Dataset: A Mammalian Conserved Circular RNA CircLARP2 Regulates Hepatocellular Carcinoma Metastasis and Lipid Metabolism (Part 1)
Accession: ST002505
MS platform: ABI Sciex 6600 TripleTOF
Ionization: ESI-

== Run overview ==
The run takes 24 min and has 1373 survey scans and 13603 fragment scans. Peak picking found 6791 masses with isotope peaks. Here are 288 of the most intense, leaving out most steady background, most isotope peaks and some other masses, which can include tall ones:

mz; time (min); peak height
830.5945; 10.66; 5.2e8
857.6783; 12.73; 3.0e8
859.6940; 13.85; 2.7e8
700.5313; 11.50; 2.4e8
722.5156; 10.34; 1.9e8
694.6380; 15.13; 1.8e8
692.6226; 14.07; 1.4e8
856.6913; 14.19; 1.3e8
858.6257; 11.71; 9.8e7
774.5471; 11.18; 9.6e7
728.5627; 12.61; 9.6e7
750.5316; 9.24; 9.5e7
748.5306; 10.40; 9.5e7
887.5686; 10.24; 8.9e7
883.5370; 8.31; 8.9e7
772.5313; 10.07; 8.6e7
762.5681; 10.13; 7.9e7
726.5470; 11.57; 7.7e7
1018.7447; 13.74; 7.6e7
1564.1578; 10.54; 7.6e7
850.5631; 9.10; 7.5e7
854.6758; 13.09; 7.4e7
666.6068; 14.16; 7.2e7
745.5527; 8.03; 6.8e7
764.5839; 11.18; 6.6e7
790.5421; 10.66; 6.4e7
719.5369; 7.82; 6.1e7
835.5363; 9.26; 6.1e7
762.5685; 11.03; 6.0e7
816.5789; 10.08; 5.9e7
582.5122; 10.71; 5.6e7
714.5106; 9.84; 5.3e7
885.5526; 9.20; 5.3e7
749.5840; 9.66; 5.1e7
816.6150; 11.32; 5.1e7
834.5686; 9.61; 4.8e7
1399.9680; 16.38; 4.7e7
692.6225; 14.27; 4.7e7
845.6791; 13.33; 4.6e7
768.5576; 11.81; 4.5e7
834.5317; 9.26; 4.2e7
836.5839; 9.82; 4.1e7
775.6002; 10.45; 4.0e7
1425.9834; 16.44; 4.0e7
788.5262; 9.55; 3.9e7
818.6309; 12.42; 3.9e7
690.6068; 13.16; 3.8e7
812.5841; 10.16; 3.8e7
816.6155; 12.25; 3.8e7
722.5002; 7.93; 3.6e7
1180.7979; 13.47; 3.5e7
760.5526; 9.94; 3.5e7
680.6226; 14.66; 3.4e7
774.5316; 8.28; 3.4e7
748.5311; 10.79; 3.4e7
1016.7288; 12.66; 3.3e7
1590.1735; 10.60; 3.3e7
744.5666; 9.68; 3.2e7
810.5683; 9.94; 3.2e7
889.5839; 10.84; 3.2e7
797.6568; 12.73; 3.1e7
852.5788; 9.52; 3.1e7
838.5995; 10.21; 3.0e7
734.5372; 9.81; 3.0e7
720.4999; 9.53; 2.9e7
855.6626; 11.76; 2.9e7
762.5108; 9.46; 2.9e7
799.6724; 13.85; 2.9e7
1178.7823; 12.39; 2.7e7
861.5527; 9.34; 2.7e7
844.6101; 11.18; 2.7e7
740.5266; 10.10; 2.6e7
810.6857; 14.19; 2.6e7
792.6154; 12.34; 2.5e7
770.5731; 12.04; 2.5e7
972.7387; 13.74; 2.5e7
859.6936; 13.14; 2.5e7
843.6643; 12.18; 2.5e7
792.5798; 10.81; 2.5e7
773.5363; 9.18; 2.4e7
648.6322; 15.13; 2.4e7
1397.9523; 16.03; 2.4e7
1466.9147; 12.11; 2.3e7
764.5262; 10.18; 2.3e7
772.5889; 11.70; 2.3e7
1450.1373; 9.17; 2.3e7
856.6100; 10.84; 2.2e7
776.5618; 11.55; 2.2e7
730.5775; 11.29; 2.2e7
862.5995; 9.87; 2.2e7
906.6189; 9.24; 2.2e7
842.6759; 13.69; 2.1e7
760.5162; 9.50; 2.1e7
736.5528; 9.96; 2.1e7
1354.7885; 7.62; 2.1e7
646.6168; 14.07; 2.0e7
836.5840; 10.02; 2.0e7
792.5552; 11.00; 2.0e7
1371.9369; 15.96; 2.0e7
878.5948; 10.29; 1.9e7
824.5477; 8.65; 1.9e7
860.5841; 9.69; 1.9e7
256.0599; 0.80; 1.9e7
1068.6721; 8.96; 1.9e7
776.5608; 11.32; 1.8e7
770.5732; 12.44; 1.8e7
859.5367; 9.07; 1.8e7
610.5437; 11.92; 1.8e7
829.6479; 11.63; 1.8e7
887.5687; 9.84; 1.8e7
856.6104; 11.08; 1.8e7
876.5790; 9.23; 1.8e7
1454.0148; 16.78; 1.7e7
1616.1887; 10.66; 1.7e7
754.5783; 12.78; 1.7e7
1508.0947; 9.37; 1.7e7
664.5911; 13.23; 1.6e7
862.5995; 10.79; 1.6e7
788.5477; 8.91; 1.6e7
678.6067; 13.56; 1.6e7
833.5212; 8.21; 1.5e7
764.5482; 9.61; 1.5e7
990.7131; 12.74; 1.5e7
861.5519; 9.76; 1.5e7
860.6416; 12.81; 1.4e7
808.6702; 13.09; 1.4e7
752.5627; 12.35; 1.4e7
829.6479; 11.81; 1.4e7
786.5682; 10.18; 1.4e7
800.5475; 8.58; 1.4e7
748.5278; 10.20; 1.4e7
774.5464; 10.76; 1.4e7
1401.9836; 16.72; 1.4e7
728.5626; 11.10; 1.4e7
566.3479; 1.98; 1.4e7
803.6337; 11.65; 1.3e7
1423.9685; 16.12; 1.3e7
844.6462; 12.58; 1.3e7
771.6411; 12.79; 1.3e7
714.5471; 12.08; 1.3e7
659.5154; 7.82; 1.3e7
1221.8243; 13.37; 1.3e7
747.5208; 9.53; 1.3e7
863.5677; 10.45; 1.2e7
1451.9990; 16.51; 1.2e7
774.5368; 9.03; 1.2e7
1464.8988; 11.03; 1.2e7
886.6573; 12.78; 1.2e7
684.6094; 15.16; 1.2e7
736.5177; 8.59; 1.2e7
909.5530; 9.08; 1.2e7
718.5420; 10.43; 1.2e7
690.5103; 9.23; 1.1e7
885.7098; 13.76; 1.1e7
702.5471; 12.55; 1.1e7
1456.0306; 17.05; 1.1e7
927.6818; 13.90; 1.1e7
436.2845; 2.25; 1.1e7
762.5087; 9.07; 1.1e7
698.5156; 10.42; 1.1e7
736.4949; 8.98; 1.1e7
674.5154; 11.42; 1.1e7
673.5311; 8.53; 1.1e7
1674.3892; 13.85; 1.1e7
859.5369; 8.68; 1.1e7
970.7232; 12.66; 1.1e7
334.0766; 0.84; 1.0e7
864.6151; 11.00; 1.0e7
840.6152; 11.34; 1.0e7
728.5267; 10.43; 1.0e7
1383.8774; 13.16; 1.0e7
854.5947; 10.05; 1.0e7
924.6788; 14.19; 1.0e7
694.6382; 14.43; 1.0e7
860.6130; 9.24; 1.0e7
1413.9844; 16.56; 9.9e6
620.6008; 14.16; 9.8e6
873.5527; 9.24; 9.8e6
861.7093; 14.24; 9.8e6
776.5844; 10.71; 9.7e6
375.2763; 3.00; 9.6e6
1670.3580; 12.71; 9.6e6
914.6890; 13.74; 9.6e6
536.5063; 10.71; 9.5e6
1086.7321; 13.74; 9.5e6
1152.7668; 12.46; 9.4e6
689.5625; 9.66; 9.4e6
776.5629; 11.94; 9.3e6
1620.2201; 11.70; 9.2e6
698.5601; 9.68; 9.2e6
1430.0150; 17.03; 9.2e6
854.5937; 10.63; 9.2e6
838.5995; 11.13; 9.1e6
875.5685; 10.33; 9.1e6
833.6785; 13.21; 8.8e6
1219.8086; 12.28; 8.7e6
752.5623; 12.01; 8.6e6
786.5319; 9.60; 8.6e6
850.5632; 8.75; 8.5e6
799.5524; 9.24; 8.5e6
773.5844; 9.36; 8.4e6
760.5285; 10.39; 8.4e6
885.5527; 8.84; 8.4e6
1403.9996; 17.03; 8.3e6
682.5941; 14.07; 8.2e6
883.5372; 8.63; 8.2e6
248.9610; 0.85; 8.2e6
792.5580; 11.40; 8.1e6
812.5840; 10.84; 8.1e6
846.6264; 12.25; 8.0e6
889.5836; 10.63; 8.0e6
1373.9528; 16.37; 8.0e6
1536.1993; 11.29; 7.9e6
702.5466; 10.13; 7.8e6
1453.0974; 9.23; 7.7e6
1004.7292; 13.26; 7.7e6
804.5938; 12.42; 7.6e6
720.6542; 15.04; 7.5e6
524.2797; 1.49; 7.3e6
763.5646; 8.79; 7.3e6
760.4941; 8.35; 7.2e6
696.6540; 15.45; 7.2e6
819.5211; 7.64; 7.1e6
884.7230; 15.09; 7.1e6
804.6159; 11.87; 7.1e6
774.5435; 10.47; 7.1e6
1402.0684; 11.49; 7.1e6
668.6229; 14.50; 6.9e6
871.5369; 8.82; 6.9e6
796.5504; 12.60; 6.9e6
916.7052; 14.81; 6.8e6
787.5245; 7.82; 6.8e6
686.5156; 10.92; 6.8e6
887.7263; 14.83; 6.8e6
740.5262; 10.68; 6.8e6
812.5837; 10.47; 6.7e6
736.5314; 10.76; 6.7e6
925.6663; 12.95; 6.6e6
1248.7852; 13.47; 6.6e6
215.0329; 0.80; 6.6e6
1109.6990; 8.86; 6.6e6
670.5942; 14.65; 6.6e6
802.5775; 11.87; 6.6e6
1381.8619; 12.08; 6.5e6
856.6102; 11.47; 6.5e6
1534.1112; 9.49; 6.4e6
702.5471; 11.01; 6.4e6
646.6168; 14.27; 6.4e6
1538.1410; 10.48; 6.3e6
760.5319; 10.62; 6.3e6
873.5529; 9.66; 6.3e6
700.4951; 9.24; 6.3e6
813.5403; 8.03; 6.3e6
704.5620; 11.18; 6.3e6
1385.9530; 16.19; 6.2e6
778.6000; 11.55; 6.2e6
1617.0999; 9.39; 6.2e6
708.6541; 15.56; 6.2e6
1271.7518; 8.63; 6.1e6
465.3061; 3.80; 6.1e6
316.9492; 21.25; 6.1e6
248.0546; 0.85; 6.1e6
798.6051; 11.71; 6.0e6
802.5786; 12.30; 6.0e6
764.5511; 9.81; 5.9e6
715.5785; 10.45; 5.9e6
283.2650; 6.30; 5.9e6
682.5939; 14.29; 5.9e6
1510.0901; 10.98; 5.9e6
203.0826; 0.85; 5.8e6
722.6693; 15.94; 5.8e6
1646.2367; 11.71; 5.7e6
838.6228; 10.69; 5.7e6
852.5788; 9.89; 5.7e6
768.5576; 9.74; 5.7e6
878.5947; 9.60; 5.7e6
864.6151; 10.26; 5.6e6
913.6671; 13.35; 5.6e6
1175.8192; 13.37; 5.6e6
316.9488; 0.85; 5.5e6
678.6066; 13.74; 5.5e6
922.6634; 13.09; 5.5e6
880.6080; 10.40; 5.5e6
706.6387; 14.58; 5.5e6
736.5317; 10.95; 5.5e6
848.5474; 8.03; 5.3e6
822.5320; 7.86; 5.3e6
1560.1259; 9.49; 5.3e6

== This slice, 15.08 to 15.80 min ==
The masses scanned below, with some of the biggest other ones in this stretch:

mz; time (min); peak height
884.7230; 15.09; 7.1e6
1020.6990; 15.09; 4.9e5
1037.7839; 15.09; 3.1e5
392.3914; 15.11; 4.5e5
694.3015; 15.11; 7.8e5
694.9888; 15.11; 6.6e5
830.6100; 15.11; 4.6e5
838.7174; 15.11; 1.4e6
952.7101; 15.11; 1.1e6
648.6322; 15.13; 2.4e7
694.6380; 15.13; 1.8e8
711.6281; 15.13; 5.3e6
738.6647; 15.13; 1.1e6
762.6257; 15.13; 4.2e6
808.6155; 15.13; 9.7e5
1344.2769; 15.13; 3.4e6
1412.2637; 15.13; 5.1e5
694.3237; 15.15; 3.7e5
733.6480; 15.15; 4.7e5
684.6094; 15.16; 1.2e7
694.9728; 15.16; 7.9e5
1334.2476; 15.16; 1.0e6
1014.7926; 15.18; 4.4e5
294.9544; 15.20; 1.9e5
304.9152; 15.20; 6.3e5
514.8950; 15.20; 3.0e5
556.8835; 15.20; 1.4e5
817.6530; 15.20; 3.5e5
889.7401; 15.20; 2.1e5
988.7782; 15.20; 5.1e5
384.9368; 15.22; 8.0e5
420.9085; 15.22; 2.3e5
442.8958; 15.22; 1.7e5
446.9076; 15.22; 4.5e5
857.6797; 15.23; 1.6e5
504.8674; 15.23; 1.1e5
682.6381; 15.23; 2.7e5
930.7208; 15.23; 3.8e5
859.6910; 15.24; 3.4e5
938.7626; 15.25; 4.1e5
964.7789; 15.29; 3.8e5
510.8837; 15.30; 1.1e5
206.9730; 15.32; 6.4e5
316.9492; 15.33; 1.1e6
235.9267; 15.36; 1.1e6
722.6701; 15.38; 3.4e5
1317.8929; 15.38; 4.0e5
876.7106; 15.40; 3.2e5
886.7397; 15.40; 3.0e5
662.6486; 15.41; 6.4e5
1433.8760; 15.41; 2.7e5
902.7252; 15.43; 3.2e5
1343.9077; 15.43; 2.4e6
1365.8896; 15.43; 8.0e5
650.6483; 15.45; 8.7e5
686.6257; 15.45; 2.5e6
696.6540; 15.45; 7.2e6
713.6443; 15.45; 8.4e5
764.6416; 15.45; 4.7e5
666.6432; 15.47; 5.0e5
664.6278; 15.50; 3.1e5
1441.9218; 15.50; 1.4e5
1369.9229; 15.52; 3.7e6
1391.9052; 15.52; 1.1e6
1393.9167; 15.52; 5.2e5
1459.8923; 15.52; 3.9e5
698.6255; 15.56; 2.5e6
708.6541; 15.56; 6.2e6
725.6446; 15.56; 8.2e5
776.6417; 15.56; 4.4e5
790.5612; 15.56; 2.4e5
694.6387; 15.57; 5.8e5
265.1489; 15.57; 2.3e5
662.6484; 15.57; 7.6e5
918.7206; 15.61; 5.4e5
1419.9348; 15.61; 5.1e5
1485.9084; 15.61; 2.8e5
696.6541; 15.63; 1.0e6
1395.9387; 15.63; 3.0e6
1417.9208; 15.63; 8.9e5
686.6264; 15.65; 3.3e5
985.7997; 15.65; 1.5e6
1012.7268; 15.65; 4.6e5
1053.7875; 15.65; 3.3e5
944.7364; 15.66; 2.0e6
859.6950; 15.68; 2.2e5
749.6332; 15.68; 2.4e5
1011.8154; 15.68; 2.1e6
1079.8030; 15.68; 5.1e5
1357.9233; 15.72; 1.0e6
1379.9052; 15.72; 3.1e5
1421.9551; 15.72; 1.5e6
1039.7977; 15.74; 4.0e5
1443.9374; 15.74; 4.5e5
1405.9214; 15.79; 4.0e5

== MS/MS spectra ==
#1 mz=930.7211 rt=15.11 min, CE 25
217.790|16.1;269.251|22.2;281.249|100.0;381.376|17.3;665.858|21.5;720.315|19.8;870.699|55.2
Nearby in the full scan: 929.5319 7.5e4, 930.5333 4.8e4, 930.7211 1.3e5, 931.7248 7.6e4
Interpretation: phosphatidylcholine; PC 18:1_25:0; C51H100NO8P; [M+HCOO]-.
Peak assignments:
870.699 C50H97NO8P- (C2H4O2 lost)
281.249 C18H33O2-

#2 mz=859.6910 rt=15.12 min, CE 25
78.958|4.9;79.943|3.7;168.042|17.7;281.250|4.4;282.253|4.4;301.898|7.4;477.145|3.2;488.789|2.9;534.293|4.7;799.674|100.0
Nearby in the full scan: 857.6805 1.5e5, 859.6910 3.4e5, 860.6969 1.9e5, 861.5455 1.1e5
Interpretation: SM 42:1;O2, C47H95N2O6P, [M+HCOO]-; sphingomyelin by its class-specific fragments. Sum composition; the individual chains are not resolved.
Peak assignments:
799.674 C46H92N2O6P- (C2H4O2 lost)
281.250 C18H33O2-
168.042 C8H8O4-•

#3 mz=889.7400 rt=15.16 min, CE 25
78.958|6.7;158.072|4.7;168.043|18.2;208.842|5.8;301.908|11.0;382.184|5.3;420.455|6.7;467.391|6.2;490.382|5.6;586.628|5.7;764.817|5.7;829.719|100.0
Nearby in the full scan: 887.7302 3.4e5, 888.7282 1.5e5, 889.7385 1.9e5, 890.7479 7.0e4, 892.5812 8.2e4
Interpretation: Lipid: SM 44:0;O2 (C49H101N2O6P, [M+HCOO]-). Sum composition; the individual chains are not resolved.
Peak assignments:
829.719 C48H98N2O6P- (C2H4O2 lost)
467.391 C32H51O2-
168.043 C4H11NO4P-
78.958 O3P-

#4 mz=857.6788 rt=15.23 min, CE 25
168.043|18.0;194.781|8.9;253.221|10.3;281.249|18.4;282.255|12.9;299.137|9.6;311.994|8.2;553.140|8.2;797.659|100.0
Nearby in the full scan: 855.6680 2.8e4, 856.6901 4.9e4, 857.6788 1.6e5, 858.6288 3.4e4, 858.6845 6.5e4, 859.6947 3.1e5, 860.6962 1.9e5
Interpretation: sphingomyelin; SM 42:2;O2; C47H93N2O6P; [M+HCOO]-.
Peak assignments:
797.659 C46H90N2O6P- (C2H4O2 lost)
281.249 C18H33O2-
168.043 C4H11NO4P-

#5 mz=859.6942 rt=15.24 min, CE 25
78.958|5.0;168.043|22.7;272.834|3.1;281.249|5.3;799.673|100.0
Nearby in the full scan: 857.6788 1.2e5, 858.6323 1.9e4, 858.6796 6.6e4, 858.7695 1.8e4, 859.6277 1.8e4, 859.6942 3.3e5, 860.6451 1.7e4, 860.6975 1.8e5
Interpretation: [M+HCOO]- of SM 42:1;O2, C47H95N2O6P (rule-based lipid annotation). Only the total of carbons and double bonds is known.
Peak assignments:
799.673 C46H92N2O6P- (C2H4O2 lost)
281.249 C18H33O2-
168.043 C4H11NO4P-

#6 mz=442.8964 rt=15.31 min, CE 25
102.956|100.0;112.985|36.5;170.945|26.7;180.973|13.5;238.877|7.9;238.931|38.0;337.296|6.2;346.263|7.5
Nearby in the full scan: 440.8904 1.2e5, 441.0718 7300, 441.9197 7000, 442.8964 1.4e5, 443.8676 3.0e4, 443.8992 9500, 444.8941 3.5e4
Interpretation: Reads as inorganic or metal-containing ion. (p = 0.80)

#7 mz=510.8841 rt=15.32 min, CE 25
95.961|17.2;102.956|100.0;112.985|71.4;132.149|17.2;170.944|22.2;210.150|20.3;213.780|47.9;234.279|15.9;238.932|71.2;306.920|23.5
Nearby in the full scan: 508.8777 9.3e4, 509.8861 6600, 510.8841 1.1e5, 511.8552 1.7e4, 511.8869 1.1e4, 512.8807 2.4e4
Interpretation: Reads as inorganic or metal-containing ion. (p = 0.80)

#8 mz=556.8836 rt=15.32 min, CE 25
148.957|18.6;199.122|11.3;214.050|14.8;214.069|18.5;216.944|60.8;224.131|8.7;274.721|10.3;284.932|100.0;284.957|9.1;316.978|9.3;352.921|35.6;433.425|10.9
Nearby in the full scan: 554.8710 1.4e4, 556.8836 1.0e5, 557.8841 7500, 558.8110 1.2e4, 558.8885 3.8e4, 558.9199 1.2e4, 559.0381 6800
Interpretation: Reads as inorganic or metal-containing ion. (p = 0.80)

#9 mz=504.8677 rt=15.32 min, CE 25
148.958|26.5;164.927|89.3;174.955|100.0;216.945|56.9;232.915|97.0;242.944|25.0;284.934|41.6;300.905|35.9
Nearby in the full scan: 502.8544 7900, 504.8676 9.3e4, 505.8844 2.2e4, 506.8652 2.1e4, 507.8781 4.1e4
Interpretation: Reads as inorganic or metal-containing ion. (p = 0.80)

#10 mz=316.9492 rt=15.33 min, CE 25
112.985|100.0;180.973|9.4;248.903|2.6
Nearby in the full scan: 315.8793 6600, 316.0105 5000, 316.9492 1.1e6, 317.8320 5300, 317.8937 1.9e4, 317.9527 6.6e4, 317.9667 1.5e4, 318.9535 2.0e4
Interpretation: Reads as inorganic or metal-containing ion. (p = 0.80)

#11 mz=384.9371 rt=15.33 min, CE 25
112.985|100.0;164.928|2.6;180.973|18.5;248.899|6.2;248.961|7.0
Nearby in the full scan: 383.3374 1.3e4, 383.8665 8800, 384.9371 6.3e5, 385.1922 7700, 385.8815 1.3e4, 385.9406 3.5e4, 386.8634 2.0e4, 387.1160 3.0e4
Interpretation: Likely salt cluster ion: C6O6F9Na2-. (p = 0.96)

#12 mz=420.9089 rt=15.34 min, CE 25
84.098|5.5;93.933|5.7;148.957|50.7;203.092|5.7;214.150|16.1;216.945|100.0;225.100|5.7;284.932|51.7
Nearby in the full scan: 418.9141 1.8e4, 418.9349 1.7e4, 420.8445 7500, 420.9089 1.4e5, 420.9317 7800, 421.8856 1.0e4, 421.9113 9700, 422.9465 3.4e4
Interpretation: Reads as inorganic or metal-containing ion. (p = 0.80)

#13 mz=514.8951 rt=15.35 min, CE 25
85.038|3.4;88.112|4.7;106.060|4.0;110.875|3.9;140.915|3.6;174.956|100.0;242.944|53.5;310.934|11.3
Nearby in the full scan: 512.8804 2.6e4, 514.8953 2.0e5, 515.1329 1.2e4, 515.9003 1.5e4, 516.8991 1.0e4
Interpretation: Reads as inorganic or metal-containing ion. (p = 0.80)

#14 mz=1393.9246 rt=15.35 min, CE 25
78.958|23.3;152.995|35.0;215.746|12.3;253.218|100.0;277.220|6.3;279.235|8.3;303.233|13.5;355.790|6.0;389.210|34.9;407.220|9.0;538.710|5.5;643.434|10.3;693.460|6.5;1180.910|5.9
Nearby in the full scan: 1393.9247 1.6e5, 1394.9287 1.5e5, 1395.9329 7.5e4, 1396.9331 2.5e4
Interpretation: Tentatively the lipid CL 68:7 (C77H136O17P2, [M-H]-). A better scan would help confirm this. (p = 0.55).
Peak assignments:
407.220 C19H36O7P-
389.210 C19H34O6P-
303.233 C20H31O2-
279.235 C18H31O2-
253.218 C16H29O2-
152.995 C3H6O5P-
78.958 O3P-

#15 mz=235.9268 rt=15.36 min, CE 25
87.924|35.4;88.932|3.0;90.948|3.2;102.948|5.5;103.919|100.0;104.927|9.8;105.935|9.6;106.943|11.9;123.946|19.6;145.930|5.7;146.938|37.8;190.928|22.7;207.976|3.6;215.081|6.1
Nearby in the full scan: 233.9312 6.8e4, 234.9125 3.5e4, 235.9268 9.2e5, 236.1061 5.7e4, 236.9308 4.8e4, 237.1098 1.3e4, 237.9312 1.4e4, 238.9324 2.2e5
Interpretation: Reads as inorganic or metal-containing ion. (p = 0.80)

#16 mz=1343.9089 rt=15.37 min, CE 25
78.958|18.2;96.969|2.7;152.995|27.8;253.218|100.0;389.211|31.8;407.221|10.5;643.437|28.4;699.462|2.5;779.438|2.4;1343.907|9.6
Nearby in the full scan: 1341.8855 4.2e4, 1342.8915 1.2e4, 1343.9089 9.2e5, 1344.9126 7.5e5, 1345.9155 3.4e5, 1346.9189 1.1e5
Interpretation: C73H133O17P2-; most likely C73H134O17P2 as [M-H]-. No structure assigned. (p = 0.82). Likely class: Glycerophospholipids.
Peak assignments:
1343.907 C73H133O17P2- precursor
407.221 C19H36O7P-
389.211 C19H34O6P-
253.218 C16H29O2-
152.995 C3H6O5P-

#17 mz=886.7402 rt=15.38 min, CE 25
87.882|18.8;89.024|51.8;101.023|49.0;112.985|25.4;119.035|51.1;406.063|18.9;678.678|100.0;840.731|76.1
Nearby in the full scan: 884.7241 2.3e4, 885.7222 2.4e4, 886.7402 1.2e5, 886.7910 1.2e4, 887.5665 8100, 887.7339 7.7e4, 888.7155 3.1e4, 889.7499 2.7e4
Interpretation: Tentative composition C51H100NO10-. (p = 0.66).
Peak assignments:
840.731 C50H98NO8- (CH2O2 lost)
678.678 C44H88NO3-
119.035 C4H7O4-

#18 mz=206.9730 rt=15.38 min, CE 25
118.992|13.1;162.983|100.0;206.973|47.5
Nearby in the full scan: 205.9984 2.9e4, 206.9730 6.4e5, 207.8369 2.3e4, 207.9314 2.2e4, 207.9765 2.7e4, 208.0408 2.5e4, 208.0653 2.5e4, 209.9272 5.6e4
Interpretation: Reads as inorganic or metal-containing ion. (p = 0.80)

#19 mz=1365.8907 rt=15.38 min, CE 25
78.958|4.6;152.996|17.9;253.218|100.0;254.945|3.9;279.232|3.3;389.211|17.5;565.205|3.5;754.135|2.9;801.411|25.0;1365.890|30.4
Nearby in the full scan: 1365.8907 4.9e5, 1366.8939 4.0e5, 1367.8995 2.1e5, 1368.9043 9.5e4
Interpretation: Appears at about the same time as scan 16, and together they fit one molecule, C73H134O17P2, as [M-H]- there and [M+Na-2H]- here. Tentatively the lipid CL 64:4 (C73H134O17P2, [M+Na-2H]-). Another ion of the same compound would help confirm this. (p = 0.56).
Peak assignments:
1365.890 C73H132NaO17P2- precursor
253.218 C16H29O2-

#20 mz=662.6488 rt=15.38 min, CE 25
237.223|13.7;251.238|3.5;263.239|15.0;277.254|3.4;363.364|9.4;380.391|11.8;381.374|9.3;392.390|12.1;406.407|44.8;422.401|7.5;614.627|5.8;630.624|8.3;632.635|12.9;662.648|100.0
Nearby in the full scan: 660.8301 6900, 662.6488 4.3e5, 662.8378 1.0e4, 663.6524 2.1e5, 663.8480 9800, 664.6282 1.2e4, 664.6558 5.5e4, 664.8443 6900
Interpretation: The ion is C43H84NO3-. (p = 1.00). Likely class: Sphingolipids.
Peak assignments:
662.648 C43H84NO3- precursor
614.627 C42H80NO- (CH4O2 lost)
422.401 C27H52NO2-
406.407 C27H52NO-
392.390 C26H50NO-
381.374 C25H49O2-
380.391 C25H50NO-
363.364 C25H47O-
277.254 C19H33O-
263.239 C18H31O-
251.238 C17H31O-
237.223 C16H29O-

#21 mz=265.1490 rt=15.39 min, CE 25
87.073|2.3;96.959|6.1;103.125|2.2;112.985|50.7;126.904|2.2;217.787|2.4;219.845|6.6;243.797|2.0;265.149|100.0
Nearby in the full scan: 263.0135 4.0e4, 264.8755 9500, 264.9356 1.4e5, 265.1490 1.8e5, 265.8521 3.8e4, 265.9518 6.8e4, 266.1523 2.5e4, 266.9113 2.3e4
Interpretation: Tentative composition C12H25O4S-.

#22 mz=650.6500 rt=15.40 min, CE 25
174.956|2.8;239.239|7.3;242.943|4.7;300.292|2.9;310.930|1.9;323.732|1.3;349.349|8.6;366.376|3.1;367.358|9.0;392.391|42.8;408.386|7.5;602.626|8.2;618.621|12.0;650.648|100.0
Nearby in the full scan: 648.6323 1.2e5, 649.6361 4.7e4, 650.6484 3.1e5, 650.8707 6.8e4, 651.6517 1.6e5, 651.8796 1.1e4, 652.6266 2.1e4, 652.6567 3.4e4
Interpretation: The ion is C42H84NO3-. (p = 1.00). Likely class: Sphingolipids.
Peak assignments:
650.648 C42H84NO3- precursor
618.621 C41H80NO2- (CH4O lost)
602.626 C41H80NO- (CH4O2 lost)
408.386 C26H50NO2-
392.391 C26H50NO-
366.376 C24H48NO-
349.349 C24H45O-
300.292 C18H38NO2-
239.239 C16H31O-

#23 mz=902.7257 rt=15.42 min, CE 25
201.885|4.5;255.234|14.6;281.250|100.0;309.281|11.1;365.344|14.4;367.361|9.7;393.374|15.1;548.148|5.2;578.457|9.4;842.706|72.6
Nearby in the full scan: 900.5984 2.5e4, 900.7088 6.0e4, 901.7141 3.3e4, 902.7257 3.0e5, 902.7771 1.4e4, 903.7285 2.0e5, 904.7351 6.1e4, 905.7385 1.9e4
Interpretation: Tentatively the lipid PC O-42:1 (C50H100NO7P, [M+HCOO]-). (p = 0.50).
Peak assignments:
842.706 C49H97NO7P- (C2H4O2 lost)
578.457 C31H65NO6P-
393.374 C26H49O2-
365.344 C24H45O2-
309.281 C20H37O2-
281.250 C18H33O2-
255.234 C16H31O2-

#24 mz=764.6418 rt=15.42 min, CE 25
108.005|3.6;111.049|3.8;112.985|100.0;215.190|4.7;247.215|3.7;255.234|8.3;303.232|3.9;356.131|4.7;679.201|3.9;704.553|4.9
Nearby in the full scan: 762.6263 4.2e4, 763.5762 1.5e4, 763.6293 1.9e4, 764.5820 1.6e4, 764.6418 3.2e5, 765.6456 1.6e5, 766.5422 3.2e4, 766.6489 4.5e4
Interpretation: Elutes with scan 22, and the two masses fit one molecule, C42H85NO3, as [M-H]- there and [M+CF3COO]- here. Probably Cer 42:0;O2, C42H85NO3, as [M+CF3COO]-. Another ion of the same compound would help confirm this. (p = 0.87).
Peak assignments:
255.234 C16H31O2-
112.985 C2F3O2-

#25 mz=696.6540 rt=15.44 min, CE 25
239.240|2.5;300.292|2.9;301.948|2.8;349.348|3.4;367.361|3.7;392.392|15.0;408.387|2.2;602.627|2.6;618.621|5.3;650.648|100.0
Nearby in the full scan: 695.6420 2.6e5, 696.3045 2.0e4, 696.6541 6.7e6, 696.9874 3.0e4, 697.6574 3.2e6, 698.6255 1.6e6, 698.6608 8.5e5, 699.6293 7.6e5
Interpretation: Appears at about the same time as scan 24, and the two masses fit one molecule, C42H85NO3, as [M+CF3COO]- there and [M+HCOO]- here. C42H85NO3, [M+HCOO]-: Cer 42:0;O2 or an isomer (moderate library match).
Peak assignments:
650.648 C42H84NO3- (CH2O2 lost)
392.392 C26H50NO-
349.348 C24H45O-

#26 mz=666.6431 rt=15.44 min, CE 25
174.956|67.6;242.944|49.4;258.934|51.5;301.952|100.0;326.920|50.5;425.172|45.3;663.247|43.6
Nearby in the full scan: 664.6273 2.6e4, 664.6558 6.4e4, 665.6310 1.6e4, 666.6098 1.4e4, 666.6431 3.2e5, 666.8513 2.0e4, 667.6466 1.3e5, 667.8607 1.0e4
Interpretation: Tentative composition C42H84NO4-. A better scan would help confirm this. Much of the strong signal is not assigned to this ion.

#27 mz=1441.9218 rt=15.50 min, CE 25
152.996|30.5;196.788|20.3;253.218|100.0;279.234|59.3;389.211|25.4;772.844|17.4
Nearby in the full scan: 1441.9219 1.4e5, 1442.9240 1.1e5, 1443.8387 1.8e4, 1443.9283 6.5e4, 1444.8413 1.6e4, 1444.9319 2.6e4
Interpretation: The ion is C79H136NaO17P2-. Another ion of the same compound would help confirm this. (p = 0.92).
Peak assignments:
279.234 C18H31O2-
253.218 C16H29O2-

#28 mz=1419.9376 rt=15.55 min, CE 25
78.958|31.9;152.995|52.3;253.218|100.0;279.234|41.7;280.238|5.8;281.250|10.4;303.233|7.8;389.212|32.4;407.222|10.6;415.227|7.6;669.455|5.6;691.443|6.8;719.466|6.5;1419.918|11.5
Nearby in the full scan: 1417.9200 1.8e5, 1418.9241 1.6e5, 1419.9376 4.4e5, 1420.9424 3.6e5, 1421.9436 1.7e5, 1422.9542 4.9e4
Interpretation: The ion is C79H137O17P2-. (p = 0.95). Likely class: Glycerophospholipids.
Peak assignments:
415.227 C21H36O6P-
407.222 C19H36O7P-
389.212 C19H34O6P-
303.233 C20H31O2-
281.250 C18H33O2-
279.234 C18H31O2-
253.218 C16H29O2-
152.995 C3H6O5P-

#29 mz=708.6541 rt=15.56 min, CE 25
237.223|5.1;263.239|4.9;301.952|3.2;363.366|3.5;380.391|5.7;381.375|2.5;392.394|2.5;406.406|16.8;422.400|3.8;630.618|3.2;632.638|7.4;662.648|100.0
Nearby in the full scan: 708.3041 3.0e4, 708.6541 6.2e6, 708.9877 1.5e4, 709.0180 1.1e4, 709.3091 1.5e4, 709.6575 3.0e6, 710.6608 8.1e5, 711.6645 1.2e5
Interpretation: The ion is C44H86NO5-. (p = 1.00). Likely class: Sphingolipids.
Peak assignments:
662.648 C43H84NO3- (CH2O2 lost)
632.638 C42H82NO2- (C2H4O3 lost)
406.406 C27H52NO-
380.391 C25H50NO-
263.239 C18H31O-
237.223 C16H29O-

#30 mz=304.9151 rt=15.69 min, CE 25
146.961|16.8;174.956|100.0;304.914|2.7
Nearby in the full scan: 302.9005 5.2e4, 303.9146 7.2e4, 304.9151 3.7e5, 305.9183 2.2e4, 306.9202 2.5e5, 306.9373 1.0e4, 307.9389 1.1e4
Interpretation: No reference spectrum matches. Ranked ion formulas (unconfirmed): C5H4Cl2N2O7P-, score 0.21.

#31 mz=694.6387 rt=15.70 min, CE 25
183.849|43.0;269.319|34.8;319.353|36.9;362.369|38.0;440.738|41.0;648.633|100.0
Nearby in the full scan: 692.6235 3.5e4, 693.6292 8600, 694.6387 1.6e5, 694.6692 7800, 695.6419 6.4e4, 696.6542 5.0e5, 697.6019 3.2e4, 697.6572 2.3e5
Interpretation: Tentative composition C43H84NO5-. Much of the strong signal is not assigned to this ion.

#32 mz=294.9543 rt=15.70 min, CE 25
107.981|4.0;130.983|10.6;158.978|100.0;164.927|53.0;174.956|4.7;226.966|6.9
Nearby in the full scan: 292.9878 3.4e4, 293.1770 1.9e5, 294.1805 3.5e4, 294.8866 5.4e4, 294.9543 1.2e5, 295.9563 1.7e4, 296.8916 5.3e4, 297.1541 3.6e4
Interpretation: Reads as inorganic or metal-containing ion. (p = 0.80)

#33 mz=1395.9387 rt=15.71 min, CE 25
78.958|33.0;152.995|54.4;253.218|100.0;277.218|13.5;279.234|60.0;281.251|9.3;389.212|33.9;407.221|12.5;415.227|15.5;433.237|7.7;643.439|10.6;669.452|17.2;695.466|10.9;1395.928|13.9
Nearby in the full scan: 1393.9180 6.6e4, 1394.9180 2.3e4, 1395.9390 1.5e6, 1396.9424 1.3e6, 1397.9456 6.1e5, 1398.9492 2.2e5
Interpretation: Tentative composition C77H137O17P2-. (p = 0.53).
Peak assignments:
1395.928 C77H137O17P2- precursor
433.237 C21H38O7P-
415.227 C21H36O6P-
407.221 C19H36O7P-
389.212 C19H34O6P-
279.234 C18H31O2-
277.218 C18H29O2-
253.218 C16H29O2-
152.995 C3H6O5P-

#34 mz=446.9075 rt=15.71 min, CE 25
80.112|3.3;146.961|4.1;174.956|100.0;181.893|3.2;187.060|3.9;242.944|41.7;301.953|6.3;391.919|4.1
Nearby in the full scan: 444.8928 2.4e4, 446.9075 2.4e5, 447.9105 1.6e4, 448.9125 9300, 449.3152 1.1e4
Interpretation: Reads as inorganic or metal-containing ion. A better scan would help confirm this. (p = 0.78)

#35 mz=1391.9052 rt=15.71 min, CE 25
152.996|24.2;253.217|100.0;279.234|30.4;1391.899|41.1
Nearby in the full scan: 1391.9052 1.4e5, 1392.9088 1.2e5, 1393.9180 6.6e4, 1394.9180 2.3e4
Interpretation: Tentative composition C77H133O17P2-. A better scan would help confirm this.

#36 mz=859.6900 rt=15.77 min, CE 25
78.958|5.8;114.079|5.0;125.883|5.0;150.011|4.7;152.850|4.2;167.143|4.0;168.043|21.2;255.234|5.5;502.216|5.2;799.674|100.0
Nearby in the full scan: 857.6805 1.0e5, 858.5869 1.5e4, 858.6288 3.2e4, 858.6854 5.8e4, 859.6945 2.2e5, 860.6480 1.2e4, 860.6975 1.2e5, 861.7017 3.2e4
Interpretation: C48H96N2O8P-; most likely C47H95N2O6P as [M+HCOO]-. No structure assigned. (p = 0.88).
Peak assignments:
799.674 C46H92N2O6P- (C2H4O2 lost)
255.234 C16H31O2-
168.043 C4H11NO4P-

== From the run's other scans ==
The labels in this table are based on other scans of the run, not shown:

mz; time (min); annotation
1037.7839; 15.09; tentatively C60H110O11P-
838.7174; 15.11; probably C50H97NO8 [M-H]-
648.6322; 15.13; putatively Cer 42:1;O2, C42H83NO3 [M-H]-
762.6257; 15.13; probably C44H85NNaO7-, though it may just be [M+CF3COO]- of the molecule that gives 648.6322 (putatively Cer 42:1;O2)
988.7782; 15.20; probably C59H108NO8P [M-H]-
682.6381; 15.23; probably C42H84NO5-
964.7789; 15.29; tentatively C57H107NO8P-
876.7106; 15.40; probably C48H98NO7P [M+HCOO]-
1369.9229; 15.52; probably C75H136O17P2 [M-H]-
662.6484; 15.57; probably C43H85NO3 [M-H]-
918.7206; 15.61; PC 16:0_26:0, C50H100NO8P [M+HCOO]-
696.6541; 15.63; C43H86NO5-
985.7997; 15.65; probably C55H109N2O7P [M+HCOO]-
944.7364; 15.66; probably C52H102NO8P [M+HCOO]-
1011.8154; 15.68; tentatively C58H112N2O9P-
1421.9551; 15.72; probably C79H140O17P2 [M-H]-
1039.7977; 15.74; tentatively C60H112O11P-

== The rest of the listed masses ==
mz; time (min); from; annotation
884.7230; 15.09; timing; probably [M+HCOO]- of the molecule that gives 838.7174 (C50H97NO8)
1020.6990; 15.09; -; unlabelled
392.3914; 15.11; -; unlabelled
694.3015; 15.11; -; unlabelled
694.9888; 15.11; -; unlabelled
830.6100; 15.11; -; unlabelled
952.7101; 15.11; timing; probably [M+CF3COO]- of the molecule that gives 838.7174 (C50H97NO8)
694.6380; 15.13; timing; probably [M+HCOO]- of the molecule that gives 648.6322 (putatively Cer 42:1;O2)
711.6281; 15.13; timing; probably [M+NO3]- of the molecule that gives 648.6322 (putatively Cer 42:1;O2)
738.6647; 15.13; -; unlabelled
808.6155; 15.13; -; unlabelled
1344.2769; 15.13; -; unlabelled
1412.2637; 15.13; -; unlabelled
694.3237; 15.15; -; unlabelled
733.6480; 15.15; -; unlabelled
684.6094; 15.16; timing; probably [M+Cl]- of the molecule that gives 648.6322 (putatively Cer 42:1;O2)
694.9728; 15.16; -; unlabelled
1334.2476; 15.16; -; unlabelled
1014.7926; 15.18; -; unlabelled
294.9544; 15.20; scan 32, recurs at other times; probably an inorganic or metal-containing ion (perhaps background, or a peak's tail)
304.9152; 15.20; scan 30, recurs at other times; unlabelled (perhaps background, or a peak's tail)
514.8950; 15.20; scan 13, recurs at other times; probably an inorganic or metal-containing ion (perhaps background, or a peak's tail)
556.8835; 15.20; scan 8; probably an inorganic or metal-containing ion
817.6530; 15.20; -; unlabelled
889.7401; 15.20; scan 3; SM 44:0;O2, C49H101N2O6P [M+HCOO]-
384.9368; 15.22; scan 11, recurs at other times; probably a salt cluster ion (perhaps background, or a peak's tail)
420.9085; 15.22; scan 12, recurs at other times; probably an inorganic or metal-containing ion (perhaps background, or a peak's tail)
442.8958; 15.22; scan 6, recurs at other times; probably an inorganic or metal-containing ion (perhaps background, or a peak's tail)
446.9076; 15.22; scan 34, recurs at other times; probably an inorganic or metal-containing ion (perhaps background, or a peak's tail)
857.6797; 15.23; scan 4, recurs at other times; SM 42:2;O2, C47H93N2O6P [M+HCOO]- (perhaps background, or a peak's tail)
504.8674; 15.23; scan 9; probably an inorganic or metal-containing ion
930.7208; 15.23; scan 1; PC 18:1_25:0, C51H100NO8P [M+HCOO]-
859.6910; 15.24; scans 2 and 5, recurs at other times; SM 42:1;O2, C47H95N2O6P [M+HCOO]- (perhaps background, or a peak's tail)
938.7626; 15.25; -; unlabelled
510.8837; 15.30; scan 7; probably an inorganic or metal-containing ion
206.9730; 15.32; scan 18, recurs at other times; probably an inorganic or metal-containing ion (perhaps background, or a peak's tail)
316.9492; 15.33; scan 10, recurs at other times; probably an inorganic or metal-containing ion (perhaps background, or a peak's tail)
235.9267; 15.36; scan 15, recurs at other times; probably an inorganic or metal-containing ion (perhaps background, or a peak's tail)
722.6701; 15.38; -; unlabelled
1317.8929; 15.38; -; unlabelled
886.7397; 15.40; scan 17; tentatively C51H100NO10-
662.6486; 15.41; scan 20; C43H84NO3-
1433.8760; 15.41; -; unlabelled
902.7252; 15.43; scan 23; tentatively PC O-42:1, C50H100NO7P [M+HCOO]-
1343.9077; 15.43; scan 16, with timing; probably [M-H]- of the molecule that gives 1365.8896 (tentatively CL 64:4)
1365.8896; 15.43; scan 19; tentatively CL 64:4, C73H134O17P2 [M+Na-2H]-
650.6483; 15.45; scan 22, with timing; probably [M-H]- of the molecule that gives 764.6416 (likely Cer 42:0;O2)
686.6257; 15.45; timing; probably [M+Cl]- of the molecule that gives 764.6416 (likely Cer 42:0;O2)
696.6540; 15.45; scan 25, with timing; probably [M+HCOO]- of the molecule that gives 764.6416 (likely Cer 42:0;O2)
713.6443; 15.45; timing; probably [M+NO3]- of the molecule that gives 764.6416 (likely Cer 42:0;O2)
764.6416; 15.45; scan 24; likely Cer 42:0;O2, C42H85NO3 [M+CF3COO]-
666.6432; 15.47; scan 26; tentatively C42H84NO4- (the spectrum may be mixed)
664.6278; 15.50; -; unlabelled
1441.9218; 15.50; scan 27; probably C79H136NaO17P2-
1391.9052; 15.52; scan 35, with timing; tentatively C77H133O17P2-, though it may just be [M+Na-2H]- of the molecule that gives 1369.9229 (C75H136O17P2)
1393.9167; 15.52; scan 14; tentatively CL 68:7, C77H136O17P2 [M-H]-
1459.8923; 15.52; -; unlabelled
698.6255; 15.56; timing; probably [M+Cl]- of the molecule that gives 662.6484 (C43H85NO3)
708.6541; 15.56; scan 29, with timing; probably [M+HCOO]- of the molecule that gives 662.6484 (C43H85NO3)
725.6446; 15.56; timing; probably [M+NO3]- of the molecule that gives 662.6484 (C43H85NO3)
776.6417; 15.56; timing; probably [M+CF3COO]- of the molecule that gives 662.6484 (C43H85NO3)
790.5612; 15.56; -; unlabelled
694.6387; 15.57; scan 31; tentatively C43H84NO5- (the spectrum may be mixed)
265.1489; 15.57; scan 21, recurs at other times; tentatively C12H25O4S- (perhaps background, or a peak's tail)
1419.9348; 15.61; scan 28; C79H137O17P2-
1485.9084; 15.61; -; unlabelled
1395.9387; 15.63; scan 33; tentatively C77H137O17P2-
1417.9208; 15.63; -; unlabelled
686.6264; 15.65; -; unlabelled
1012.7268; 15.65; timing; probably [M+HCOO+HCOONa]- of the molecule that gives 944.7364 (C52H102NO8P)
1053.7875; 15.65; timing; probably [M+HCOO+HCOONa]- of the molecule that gives 985.7997 (C55H109N2O7P)
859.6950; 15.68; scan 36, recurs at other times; probably C47H95N2O6P [M+HCOO]- (perhaps background, or a peak's tail)
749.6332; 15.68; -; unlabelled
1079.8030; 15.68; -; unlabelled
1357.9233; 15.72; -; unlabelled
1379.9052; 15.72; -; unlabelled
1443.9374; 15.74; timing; probably [M+Na-2H]- of the molecule that gives 1421.9551 (C79H140O17P2)
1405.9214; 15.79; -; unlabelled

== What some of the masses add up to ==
- At 15.11 min, 3 masses probably come from one molecule, C50H97NO8: 838.7174 [M-H]-, 884.7230 [M+HCOO]- and 952.7101 [M+CF3COO]-.
- At 15.13 min, 4 masses probably come from one molecule, putatively Cer 42:1;O2 (C42H83NO3): 648.6322 [M-H]-, 694.6380 [M+HCOO]-, 684.6094 [M+Cl]- and 711.6281 [M+NO3]-.
- At 15.43 min, 2 masses probably come from one molecule, tentatively CL 64:4 (C73H134O17P2): 1365.8896 [M+Na-2H]- and 1343.9077 [M-H]-.
- At 15.45 min, 5 masses probably come from one molecule, likely Cer 42:0;O2 (C42H85NO3): 764.6416 [M+CF3COO]-, 650.6483 [M-H]-, 696.6540 [M+HCOO]-, 686.6257 [M+Cl]- and 713.6443 [M+NO3]-.
- At 15.57 min, 5 masses probably come from one molecule, C43H85NO3: 662.6484 [M-H]-, 708.6541 [M+HCOO]-, 698.6255 [M+Cl]-, 725.6446 [M+NO3]- and 776.6417 [M+CF3COO]-.
- At 15.65 min, 2 masses probably come from one molecule, C55H109N2O7P: 985.7997 [M+HCOO]- and 1053.7875 [M+HCOO+HCOONa]-.
- At 15.66 min, 2 masses probably come from one molecule, C52H102NO8P: 944.7364 [M+HCOO]- and 1012.7268 [M+HCOO+HCOONa]-.
- At 15.72 min, 2 masses probably come from one molecule, C79H140O17P2: 1421.9551 [M-H]- and 1443.9374 [M+Na-2H]-.